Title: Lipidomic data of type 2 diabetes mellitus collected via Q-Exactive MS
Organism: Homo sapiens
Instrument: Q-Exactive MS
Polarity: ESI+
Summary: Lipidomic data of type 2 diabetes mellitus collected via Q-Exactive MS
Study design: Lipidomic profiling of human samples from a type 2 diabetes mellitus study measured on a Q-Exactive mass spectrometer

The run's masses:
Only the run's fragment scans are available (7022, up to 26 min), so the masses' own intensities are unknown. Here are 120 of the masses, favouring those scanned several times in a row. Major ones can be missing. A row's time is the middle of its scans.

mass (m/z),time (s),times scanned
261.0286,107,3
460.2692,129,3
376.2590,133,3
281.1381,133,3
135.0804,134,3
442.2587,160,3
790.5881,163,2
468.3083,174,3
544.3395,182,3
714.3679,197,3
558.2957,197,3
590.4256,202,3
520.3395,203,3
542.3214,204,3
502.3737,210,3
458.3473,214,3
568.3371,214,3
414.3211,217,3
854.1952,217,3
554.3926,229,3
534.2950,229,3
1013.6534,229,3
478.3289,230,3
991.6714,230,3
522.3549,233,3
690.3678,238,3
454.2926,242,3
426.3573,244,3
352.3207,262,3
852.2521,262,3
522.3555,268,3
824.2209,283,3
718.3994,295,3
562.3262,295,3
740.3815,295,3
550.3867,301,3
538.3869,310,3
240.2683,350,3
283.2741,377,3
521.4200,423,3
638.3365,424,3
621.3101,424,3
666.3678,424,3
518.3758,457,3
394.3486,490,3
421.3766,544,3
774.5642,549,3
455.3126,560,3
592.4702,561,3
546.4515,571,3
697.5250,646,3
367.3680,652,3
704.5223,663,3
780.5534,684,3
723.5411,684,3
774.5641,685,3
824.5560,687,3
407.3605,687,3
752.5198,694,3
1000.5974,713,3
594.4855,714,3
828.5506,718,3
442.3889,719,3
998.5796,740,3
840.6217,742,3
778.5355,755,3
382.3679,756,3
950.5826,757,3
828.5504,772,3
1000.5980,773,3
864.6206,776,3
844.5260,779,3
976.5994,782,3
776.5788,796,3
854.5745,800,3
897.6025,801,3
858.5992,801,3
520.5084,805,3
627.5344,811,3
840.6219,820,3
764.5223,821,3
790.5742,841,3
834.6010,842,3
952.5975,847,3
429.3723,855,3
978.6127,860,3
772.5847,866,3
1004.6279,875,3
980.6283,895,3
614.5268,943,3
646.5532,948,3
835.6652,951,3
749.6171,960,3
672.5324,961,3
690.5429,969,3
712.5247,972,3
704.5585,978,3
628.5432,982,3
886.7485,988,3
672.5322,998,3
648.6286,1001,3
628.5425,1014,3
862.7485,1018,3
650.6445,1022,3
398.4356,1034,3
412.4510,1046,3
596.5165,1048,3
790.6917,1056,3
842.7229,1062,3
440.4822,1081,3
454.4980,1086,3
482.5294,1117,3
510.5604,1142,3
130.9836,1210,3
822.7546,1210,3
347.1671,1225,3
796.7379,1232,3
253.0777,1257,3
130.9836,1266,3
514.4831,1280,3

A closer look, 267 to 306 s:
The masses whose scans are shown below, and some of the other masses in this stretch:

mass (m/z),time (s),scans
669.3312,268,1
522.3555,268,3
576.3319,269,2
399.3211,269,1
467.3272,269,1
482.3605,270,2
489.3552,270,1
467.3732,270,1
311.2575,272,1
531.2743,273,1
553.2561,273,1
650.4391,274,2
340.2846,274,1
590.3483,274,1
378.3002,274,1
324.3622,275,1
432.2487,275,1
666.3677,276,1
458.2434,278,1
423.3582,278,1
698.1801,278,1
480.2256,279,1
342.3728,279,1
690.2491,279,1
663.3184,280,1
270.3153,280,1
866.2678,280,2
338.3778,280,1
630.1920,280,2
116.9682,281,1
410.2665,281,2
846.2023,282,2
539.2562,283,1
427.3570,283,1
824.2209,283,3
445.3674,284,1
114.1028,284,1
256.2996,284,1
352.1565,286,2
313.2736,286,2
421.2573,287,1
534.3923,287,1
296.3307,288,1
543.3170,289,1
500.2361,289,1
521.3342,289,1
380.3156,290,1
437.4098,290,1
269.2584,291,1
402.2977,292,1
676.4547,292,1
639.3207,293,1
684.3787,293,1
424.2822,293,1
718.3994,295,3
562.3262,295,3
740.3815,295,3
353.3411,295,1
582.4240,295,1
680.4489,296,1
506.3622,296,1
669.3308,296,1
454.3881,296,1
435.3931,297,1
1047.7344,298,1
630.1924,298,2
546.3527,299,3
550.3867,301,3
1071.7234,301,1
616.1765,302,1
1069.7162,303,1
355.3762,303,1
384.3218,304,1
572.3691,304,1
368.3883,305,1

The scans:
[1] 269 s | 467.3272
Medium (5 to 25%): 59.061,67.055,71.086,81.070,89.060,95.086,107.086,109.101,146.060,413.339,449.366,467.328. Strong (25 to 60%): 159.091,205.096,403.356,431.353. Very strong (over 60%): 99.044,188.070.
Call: A weak lead: FA 18:2 amide of tryptophan, C29H42N2O3, [M+H]+.
Fragment ions: 59.061 C2H7N2+; 67.055 C5H7+; 71.086 C5H11+; 81.070 C6H9+; 95.086 C7H11+; 99.044 C5H7O2+; 107.086 C8H11+; 109.101 C8H13+; 146.060 C9H8NO+; 159.091 C10H11N2+; 188.070 C11H10NO2+; 467.328 precursor

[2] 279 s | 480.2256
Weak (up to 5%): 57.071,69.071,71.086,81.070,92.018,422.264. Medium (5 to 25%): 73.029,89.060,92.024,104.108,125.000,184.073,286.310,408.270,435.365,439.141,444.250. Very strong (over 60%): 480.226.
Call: Mass differences fit HCl to 444.250. Fragments with one fitting formula: 104.108 C5H14NO+, 89.060 C4H9O2+, 81.070 C6H9+, 71.086 C5H11+, 69.071 C5H9+. Often a marker: 104.108 (choline), 89.060 (polyethylene glycol unit); isomers are possible. No formula scored well. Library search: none.

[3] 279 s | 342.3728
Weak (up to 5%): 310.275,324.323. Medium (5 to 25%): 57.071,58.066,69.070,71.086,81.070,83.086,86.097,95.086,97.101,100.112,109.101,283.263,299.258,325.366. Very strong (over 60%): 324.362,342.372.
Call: Ion formula C22H48NO+; adduct and structure open.

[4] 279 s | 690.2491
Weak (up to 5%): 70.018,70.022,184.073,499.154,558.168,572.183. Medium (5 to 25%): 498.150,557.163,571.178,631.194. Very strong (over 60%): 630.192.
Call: Tentative formulas, best first: C44H36NO7+, score 0.16. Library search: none.

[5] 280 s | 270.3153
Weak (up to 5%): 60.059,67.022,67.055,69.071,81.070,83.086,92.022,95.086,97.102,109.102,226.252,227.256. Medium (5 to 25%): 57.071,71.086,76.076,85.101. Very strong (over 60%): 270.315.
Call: Ion formula C18H40N+; adduct and structure open. Likely class: Organonitrogen compounds.
Fragment ions: 57.071 C4H9+; 69.071 C5H9+; 71.086 C5H11+; 83.086 C6H11+; 85.101 C6H13+; 97.102 C7H13+; 270.315 precursor

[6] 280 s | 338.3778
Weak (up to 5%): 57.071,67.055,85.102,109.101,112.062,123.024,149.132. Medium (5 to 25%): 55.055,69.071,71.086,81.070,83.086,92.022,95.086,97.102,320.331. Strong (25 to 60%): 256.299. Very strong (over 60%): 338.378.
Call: Best ion formula, uncertain: C23H48N+.
Fragment ions: 55.055 C4H7+; 57.071 C4H9+; 67.055 C5H7+; 69.071 C5H9+; 71.086 C5H11+; 81.070 C6H9+; 83.086 C6H11+; 85.102 C6H13+; 95.086 C7H11+; 97.102 C7H13+; 109.101 C8H13+; 338.378 precursor

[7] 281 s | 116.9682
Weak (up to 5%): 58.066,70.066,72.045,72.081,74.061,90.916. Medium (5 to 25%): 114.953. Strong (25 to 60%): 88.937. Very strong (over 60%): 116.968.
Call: Likely inorganic or metal-containing ion.

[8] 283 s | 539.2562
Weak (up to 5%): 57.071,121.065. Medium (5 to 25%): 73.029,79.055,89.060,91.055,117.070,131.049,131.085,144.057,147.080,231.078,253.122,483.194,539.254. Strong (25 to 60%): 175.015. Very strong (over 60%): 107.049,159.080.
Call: Mass differences fit C4H8 to 483.194. Fragments with one fitting formula: 147.080 C10H11O+, 131.085 C10H11+, 131.049 C9H7O+, 117.070 C9H9+, 107.049 C7H7O+, 91.055 C7H7+, 89.060 C4H9O2+, 79.055 C6H7+, 73.029 C3H5O2+. No formula scored well. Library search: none.

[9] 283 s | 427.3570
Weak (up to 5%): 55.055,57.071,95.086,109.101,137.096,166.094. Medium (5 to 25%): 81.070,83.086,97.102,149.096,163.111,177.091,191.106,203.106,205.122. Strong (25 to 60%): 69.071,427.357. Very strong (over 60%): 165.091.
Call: Tentatively CC(C)=CCCC(C)=CCCC(C)CCCC1(C)CCc2c(C)c(O)c(C)c(C)c2O1 or a related isomer (C29H46O2, [M+H]+). Likely class: Prenol lipids.
Fragment ions: 57.071 C4H9+; 69.071 C5H9+; 81.070 C6H9+; 83.086 C6H11+; 95.086 C7H11+; 97.102 C7H13+; 109.101 C8H13+; 149.096 C10H13O+; 163.111 C11H15O+; 165.091 C10H13O2+; 177.091 C11H13O2+; 191.106 C12H15O2+; 203.106 C13H15O2+; 205.122 C13H17O2+; 427.357 precursor
Chance of each structure for C29H46O2 [M+H]+: CC(C)=CCCC(C)=CCCC(C)CCCC1(C)CCc2c(C)c(O)c(C)c(C)c2O1 (0.42); something else (0.58)

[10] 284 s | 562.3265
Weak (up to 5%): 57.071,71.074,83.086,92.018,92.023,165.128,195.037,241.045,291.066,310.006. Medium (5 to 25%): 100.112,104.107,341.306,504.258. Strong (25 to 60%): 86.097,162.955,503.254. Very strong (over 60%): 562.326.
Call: Probably LPC 18:0, C26H54NO7P, as [M+K]+.
Fragment ions: 86.097 C5H12N+; 100.112 C6H14N+; 104.107 C5H14NO+; 162.955 C2H5KO4P+; 341.306 C21H41O3+; 503.254 C23H45KO7P+ (loss of C3H9N); 562.326 precursor

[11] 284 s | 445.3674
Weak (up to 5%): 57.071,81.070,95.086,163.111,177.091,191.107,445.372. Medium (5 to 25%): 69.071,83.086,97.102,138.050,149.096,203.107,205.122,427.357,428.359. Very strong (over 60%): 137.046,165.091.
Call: C29H49O3+; most likely C29H48O3 as [M+H]+. No structure assigned.
Fragment ions: 69.071 C5H9+; 83.086 C6H11+; 95.086 C7H11+; 97.102 C7H13+; 149.096 C10H13O+; 165.091 C10H13O2+; 203.107 C13H15O2+; 205.122 C13H17O2+; 427.357 C29H47O2+ (loss of H2O); 445.372 precursor

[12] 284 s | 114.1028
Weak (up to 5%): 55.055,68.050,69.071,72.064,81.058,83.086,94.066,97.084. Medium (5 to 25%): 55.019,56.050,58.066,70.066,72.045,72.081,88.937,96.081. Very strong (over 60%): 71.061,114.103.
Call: C5H12N3+; most likely C5H11N3 as [M+H]+. No structure assigned.
Fragment ions: 56.050 C3H6N+ (loss of C2H6N2); 58.066 C3H8N+ (loss of C2H4N2); 70.066 C4H8N+ (loss of CH4N2); 71.061 C3H7N2+ (loss of C2H5N); 72.081 C4H10N+ (loss of CH2N2); 114.103 precursor

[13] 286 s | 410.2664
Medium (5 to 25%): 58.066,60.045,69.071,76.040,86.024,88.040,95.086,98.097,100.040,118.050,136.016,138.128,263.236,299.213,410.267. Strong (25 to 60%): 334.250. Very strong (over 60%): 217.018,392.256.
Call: Fragments with one fitting formula: 118.050 C4H8NO3+, 100.040 C4H6NO2+, 98.097 C6H12N+, 95.086 C7H11+, 88.040 C3H6NO2+, 86.024 C3H4NO2+, 76.040 C2H6NO2+, 69.071 C5H9+. No formula scored well. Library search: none.

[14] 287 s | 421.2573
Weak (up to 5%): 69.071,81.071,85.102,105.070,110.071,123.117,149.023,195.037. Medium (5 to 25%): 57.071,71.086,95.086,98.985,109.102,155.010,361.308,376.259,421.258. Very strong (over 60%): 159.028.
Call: Fragments with one fitting formula: 109.102 C8H13+, 95.086 C7H11+, 71.086 C5H11+, 57.071 C4H9+. No formula scored well. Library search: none.

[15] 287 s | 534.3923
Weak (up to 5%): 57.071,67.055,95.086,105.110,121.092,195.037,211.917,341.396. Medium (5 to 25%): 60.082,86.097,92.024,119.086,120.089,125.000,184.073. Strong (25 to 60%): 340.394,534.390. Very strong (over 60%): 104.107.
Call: Probably LPC O-20:2, C28H56NO6P, as [M+H]+.
Fragment ions: 60.082 C3H10N+; 86.097 C5H12N+; 104.107 C5H14NO+; 119.086 C9H11+; 125.000 C2H6O4P+; 184.073 C5H15NO4P+; 340.394 C23H50N+; 534.390 precursor

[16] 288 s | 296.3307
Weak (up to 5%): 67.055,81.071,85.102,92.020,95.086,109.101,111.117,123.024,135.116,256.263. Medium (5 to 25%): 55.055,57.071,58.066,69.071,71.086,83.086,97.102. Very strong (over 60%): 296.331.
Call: C20H42N+; most likely C20H41N as [M+H]+. No structure assigned.
Fragment ions: 55.055 C4H7+; 57.071 C4H9+; 58.066 C3H8N+; 67.055 C5H7+; 69.071 C5H9+; 71.086 C5H11+; 81.071 C6H9+; 83.086 C6H11+; 85.102 C6H13+; 95.086 C7H11+; 97.102 C7H13+; 109.101 C8H13+; 111.117 C8H15+; 296.331 precursor

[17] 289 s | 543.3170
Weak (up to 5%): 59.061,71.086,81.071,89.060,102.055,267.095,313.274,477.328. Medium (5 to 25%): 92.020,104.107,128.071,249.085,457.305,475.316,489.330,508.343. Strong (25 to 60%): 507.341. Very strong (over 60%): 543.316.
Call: Mass differences fit HCl to 507.341. Fragments with one fitting formula: 128.071 C6H10NO2+, 104.107 C5H14NO+. No formula scored well. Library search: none.

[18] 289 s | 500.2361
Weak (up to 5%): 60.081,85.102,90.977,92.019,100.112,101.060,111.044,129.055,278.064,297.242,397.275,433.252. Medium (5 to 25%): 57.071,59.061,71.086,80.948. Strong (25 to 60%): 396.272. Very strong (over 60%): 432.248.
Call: Fragments with one fitting formula: 71.086 C5H11+, 59.061 C2H7N2+. No formula scored well. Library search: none.

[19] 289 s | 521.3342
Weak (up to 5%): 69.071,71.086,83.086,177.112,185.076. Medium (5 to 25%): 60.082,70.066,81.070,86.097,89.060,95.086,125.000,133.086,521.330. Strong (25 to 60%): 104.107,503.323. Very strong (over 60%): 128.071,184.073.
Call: Fragments with one fitting formula: 128.071 C6H10NO2+, 104.107 C5H14NO+, 95.086 C7H11+, 89.060 C4H9O2+, 86.097 C5H12N+, 81.070 C6H9+, 70.066 C4H8N+. Often a marker: 104.107 (choline), 89.060 (polyethylene glycol unit); isomers are possible. Tentative formulas, best first: C27H45N4O6+, score 0.09. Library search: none. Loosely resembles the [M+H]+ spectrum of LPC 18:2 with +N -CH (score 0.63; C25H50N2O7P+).

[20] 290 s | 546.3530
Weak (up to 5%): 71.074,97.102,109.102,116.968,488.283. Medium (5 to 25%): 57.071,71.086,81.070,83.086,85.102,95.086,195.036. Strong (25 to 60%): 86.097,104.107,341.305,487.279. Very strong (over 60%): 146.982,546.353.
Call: C26H54NNaO7P+; most likely C26H54NO7P as [M+Na]+. No structure assigned.
Fragment ions: 57.071 C4H9+; 71.086 C5H11+; 81.070 C6H9+; 83.086 C6H11+; 85.102 C6H13+; 86.097 C5H12N+; 95.086 C7H11+; 97.102 C7H13+; 104.107 C5H14NO+; 146.982 C2H5NaO4P+; 546.353 precursor

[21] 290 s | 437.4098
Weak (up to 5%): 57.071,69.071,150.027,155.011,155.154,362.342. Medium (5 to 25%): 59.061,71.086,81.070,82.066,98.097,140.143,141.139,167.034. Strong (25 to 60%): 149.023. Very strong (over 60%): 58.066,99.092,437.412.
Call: C27H53N2O2+; most likely C27H52N2O2 as [M+H]+. No structure assigned.
Fragment ions: 57.071 C4H9+; 58.066 C3H8N+; 59.061 C2H7N2+; 69.071 C5H9+; 71.086 C5H11+; 81.070 C6H9+; 82.066 C5H8N+; 98.097 C6H12N+; 99.092 C5H11N2+; 140.143 C9H18N+; 141.139 C8H17N2+; 155.154 C9H19N2+; 362.342 C24H44NO+ (loss of C3H9NO); 437.412 precursor

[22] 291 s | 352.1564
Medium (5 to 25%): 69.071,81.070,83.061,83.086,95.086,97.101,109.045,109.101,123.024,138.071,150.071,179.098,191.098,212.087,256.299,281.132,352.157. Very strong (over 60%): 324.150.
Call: Fragments with one fitting formula: 109.101 C8H13+, 97.101 C7H13+, 95.086 C7H11+, 83.086 C6H11+, 83.061 C4H7N2+, 81.070 C6H9+, 69.071 C5H9+. No formula scored well. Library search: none.

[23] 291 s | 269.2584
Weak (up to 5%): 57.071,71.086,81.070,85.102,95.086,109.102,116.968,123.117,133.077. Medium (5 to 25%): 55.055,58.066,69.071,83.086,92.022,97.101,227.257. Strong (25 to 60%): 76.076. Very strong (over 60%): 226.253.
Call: Best ion formula, uncertain: C16H33N2O+.

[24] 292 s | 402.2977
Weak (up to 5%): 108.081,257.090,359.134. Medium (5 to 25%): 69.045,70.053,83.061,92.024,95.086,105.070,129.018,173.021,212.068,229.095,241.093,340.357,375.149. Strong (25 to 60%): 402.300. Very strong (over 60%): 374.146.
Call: Ion formula C23H41NNaO3+; adduct and structure open. This ion alone may not settle the call. Some main peaks are unassigned, so the spectrum may be mixed.

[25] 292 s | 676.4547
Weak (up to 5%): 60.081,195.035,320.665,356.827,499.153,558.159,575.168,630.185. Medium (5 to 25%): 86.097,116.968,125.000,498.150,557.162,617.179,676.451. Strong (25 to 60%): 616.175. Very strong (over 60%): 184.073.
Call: Best ion formula, uncertain: C35H67NO9P+.
Fragment ions: 86.097 C5H12N+; 125.000 C2H6O4P+; 184.073 C5H15NO4P+; 676.451 precursor

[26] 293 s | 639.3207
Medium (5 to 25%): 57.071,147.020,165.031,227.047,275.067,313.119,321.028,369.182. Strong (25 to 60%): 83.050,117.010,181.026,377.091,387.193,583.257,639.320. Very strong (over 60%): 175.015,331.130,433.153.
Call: Fragments with one fitting formula: 83.050 C5H7O+. No formula scored well. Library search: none.

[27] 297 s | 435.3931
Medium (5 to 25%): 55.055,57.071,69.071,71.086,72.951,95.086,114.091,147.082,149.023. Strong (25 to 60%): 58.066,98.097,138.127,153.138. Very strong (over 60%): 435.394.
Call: Fragments with one fitting formula: 149.023 C8H5O3+, 114.091 C6H12NO+, 98.097 C6H12N+, 95.086 C7H11+, 71.086 C5H11+, 69.071 C5H9+, 57.071 C4H9+. Often a marker: 149.023 (phthalate); isomers are possible. No formula scored well. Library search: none.

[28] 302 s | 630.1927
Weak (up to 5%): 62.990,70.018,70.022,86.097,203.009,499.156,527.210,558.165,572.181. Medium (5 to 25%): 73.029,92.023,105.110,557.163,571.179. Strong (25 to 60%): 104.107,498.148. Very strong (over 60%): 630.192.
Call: Fragments with one fitting formula: 104.107 C5H14NO+, 73.029 C3H5O2+. Often a marker: 104.107 (choline); isomers are possible. No formula scored well. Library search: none.

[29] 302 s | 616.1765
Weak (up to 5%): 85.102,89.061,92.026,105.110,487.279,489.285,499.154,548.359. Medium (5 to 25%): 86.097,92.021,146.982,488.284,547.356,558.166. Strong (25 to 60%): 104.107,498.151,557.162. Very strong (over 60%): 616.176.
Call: Fragments with one fitting formula: 104.107 C5H14NO+, 86.097 C5H12N+. Often a marker: 104.107 (choline); isomers are possible. No formula scored well. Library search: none.

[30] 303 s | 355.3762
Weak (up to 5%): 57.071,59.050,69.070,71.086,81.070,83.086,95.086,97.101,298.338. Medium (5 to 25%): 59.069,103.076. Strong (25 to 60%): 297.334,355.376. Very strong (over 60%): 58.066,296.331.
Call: C23H48NO+; most likely C23H47NO as [M+H]+. No structure assigned. The selected precursor is its M+1 isotope peak.

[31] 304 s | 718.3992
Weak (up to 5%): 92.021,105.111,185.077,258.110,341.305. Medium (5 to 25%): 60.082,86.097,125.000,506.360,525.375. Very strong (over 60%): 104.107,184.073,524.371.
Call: Fragments with one fitting formula: 104.107 C5H14NO+, 86.097 C5H12N+. Often a marker: 104.107 (choline); isomers are possible. No formula scored well. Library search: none.

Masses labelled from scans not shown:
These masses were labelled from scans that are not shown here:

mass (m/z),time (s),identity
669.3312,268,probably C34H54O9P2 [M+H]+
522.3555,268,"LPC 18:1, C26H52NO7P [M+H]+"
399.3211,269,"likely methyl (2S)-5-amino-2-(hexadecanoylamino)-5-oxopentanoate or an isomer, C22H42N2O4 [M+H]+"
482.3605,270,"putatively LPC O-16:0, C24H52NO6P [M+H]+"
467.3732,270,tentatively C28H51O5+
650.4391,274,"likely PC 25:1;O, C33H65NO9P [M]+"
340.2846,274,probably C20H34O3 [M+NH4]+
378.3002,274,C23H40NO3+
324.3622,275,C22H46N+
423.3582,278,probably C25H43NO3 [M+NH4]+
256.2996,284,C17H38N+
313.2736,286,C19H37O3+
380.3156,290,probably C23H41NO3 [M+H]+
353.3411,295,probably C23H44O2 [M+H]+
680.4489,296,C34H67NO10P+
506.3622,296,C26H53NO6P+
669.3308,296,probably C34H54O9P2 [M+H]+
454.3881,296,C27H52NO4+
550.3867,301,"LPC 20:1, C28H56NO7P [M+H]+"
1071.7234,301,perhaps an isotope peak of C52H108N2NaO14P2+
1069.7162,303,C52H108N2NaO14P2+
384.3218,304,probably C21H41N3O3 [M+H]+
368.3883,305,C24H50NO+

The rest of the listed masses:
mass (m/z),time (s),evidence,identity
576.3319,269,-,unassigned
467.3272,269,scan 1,"tentatively FA 18:2 amide of tryptophan, C29H42N2O3 [M+H]+"
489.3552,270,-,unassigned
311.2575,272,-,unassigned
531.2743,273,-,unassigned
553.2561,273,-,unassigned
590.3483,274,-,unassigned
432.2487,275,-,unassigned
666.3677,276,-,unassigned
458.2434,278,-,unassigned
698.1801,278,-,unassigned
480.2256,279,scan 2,unassigned
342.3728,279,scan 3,probably C22H48NO+
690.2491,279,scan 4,unassigned
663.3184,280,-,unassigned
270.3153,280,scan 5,C18H40N+
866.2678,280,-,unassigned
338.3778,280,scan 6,tentatively C23H48N+
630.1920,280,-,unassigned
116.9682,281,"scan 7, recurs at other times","probably an inorganic or metal-containing ion (perhaps background, or a peak's tail)"
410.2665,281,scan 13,unassigned
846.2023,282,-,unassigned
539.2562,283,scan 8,unassigned
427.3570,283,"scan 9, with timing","tentatively CC(C)=CCCC(C)=CCCC(C)CCCC1(C)CCc2c(C)c(O)c(C)c(C)c2O1 or an isomer, C29H46O2 [M+H]+, though it may just be [M+H-H2O]+ of the molecule that gives 445.3674 (C29H48O3)"
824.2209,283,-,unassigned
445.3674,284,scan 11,probably C29H48O3 [M+H]+
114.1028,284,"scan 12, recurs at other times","probably C5H11N3 [M+H]+ (perhaps background, or a peak's tail)"
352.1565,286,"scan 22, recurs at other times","unassigned (perhaps background, or a peak's tail)"
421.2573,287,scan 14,unassigned
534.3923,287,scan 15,"likely LPC O-20:2, C28H56NO6P [M+H]+"
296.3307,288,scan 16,probably C20H41N [M+H]+
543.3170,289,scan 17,unassigned
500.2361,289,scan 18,unassigned
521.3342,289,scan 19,unassigned
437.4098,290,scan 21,probably C27H52N2O2 [M+H]+
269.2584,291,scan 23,tentatively C16H33N2O+
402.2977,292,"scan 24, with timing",probably [M+Na]+ of the molecule that gives 380.3156 (C23H41NO3)
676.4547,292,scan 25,tentatively C35H67NO9P+
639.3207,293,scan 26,unassigned
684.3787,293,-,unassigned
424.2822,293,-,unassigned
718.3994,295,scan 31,unassigned
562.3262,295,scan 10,"likely LPC 18:0, C26H54NO7P [M+K]+"
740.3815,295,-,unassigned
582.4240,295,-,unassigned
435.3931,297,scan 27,unassigned
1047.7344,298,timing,probably [2M+H]+ of the molecule that gives 562.3262 (likely LPC 18:0)
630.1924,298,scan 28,unassigned
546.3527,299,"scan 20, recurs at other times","probably C26H54NO7P [M+Na]+ (perhaps background, or a peak's tail)"
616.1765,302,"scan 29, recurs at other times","unassigned (perhaps background, or a peak's tail)"
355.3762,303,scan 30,perhaps an isotope peak of C23H48NO+
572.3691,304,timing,probably [M+Na]+ of the molecule that gives 550.3867 (LPC 20:1)

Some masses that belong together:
- At 290 s, 2 masses probably come from one molecule, C23H41NO3: 380.3156 [M+H]+ and 402.2977 [M+Na]+.
- At 295 s, 2 masses probably come from one molecule, likely LPC 18:0 (C26H54NO7P): 562.3262 [M+K]+ and 1047.7344 [2M+H]+.
- At 301 s, 2 masses probably come from one molecule, LPC 20:1 (C28H56NO7P): 550.3867 [M+H]+ and 572.3691 [M+Na]+.